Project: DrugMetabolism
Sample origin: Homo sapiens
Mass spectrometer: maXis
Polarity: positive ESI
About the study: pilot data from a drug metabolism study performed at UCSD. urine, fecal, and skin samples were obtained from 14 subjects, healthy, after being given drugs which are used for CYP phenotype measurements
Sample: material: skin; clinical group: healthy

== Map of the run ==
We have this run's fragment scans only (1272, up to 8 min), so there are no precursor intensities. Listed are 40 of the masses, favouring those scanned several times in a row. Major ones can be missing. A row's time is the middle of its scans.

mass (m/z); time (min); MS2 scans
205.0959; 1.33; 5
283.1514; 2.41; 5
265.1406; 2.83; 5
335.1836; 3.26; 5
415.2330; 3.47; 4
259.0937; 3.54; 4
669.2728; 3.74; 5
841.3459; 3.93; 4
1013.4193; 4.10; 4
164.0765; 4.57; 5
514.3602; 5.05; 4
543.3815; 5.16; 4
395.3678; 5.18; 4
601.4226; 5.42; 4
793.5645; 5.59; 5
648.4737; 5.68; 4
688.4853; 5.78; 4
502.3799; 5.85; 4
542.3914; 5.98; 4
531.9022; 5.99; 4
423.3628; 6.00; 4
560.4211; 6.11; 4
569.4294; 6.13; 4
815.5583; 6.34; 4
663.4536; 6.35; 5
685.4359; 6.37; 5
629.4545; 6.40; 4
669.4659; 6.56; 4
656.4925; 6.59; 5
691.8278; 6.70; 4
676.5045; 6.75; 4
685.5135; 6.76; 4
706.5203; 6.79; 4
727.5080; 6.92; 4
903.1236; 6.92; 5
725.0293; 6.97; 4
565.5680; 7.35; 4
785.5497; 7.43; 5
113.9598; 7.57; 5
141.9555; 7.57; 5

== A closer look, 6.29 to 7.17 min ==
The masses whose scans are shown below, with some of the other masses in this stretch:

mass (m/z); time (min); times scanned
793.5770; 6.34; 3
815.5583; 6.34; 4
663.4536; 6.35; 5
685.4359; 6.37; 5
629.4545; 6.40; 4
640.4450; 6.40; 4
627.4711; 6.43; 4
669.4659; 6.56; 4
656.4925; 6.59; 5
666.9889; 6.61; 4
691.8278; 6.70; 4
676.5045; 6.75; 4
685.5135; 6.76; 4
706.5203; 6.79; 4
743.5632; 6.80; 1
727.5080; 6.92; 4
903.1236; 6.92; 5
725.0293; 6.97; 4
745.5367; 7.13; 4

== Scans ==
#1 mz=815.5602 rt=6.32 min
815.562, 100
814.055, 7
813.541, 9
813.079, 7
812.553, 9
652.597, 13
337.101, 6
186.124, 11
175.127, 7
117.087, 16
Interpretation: Tentative composition C46H81NaO8P+. Another ion of the same compound would help confirm this.

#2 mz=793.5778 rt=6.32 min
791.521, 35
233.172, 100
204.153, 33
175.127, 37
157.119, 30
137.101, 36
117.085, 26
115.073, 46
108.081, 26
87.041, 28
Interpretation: Tentative composition C44H83NaO8P+. Another ion of the same compound would help confirm this. Much of the strong signal is not assigned to this ion.

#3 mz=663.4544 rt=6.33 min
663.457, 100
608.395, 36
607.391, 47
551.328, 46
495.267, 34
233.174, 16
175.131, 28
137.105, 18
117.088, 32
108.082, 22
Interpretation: [M+H]+ of C42H63O4P; best candidate, uncertain: Tris(2,4-di-tert-butylphenyl)phosphate, CC(C)(C)c1ccc(OP(=O)(Oc2ccc(C(C)(C)C)cc2C(C)(C)C)Oc2ccc(C(C)(C)C)cc2C(C)(C)C)c(C(C)(C)C)c1.

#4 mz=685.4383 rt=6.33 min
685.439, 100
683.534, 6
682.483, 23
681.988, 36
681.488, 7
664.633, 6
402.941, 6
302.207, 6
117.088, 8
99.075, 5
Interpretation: Comes out with scan 3, and together they fit one molecule, C42H63O4P, as [M+H]+ there and [M+Na]+ here. That would make the ion C42H63NaO4P+.

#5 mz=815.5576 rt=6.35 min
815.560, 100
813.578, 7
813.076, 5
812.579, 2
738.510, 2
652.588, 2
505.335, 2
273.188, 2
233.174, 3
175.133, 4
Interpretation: Tentative composition C46H81NaO8P+. Another ion of the same compound would help confirm this.

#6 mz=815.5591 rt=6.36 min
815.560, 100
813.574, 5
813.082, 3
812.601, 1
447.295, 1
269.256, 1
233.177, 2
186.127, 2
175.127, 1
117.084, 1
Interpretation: Tentative composition C46H81NaO8P+. Another ion of the same compound would help confirm this.

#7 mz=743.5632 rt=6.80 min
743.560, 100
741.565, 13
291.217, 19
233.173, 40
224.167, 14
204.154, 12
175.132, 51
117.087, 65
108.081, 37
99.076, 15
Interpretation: Low-mass fragments fit 108.081 C7H10N+.

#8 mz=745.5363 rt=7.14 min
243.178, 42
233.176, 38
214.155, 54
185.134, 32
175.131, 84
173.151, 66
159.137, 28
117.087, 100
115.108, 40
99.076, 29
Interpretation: Unknown.

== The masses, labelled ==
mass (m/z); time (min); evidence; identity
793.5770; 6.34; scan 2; tentatively C44H83NaO8P+ (the spectrum may be mixed)
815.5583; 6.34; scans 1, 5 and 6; tentatively C46H81NaO8P+
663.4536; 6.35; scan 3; tentatively Tris(2,4-di-tert-butylphenyl)phosphate, C42H63O4P [M+H]+, usually a lab contaminant
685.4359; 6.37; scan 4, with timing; probably [M+Na]+ of the molecule that gives 663.4536 (tentatively Tris(2,4-di-tert-butylphenyl)phosphate), usually a lab contaminant
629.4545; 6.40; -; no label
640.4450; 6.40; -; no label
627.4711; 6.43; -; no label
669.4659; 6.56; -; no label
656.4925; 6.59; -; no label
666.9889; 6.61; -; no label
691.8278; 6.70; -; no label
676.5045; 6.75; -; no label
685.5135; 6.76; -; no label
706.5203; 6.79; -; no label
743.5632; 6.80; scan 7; no label
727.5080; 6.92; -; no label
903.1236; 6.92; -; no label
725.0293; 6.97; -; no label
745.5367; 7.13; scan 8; no label

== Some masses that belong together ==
- At 6.35 min, 2 masses probably come from one molecule, tentatively Tris(2,4-di-tert-butylphenyl)phosphate (C42H63O4P), usually a lab contaminant: 663.4536 [M+H]+ and 685.4359 [M+Na]+.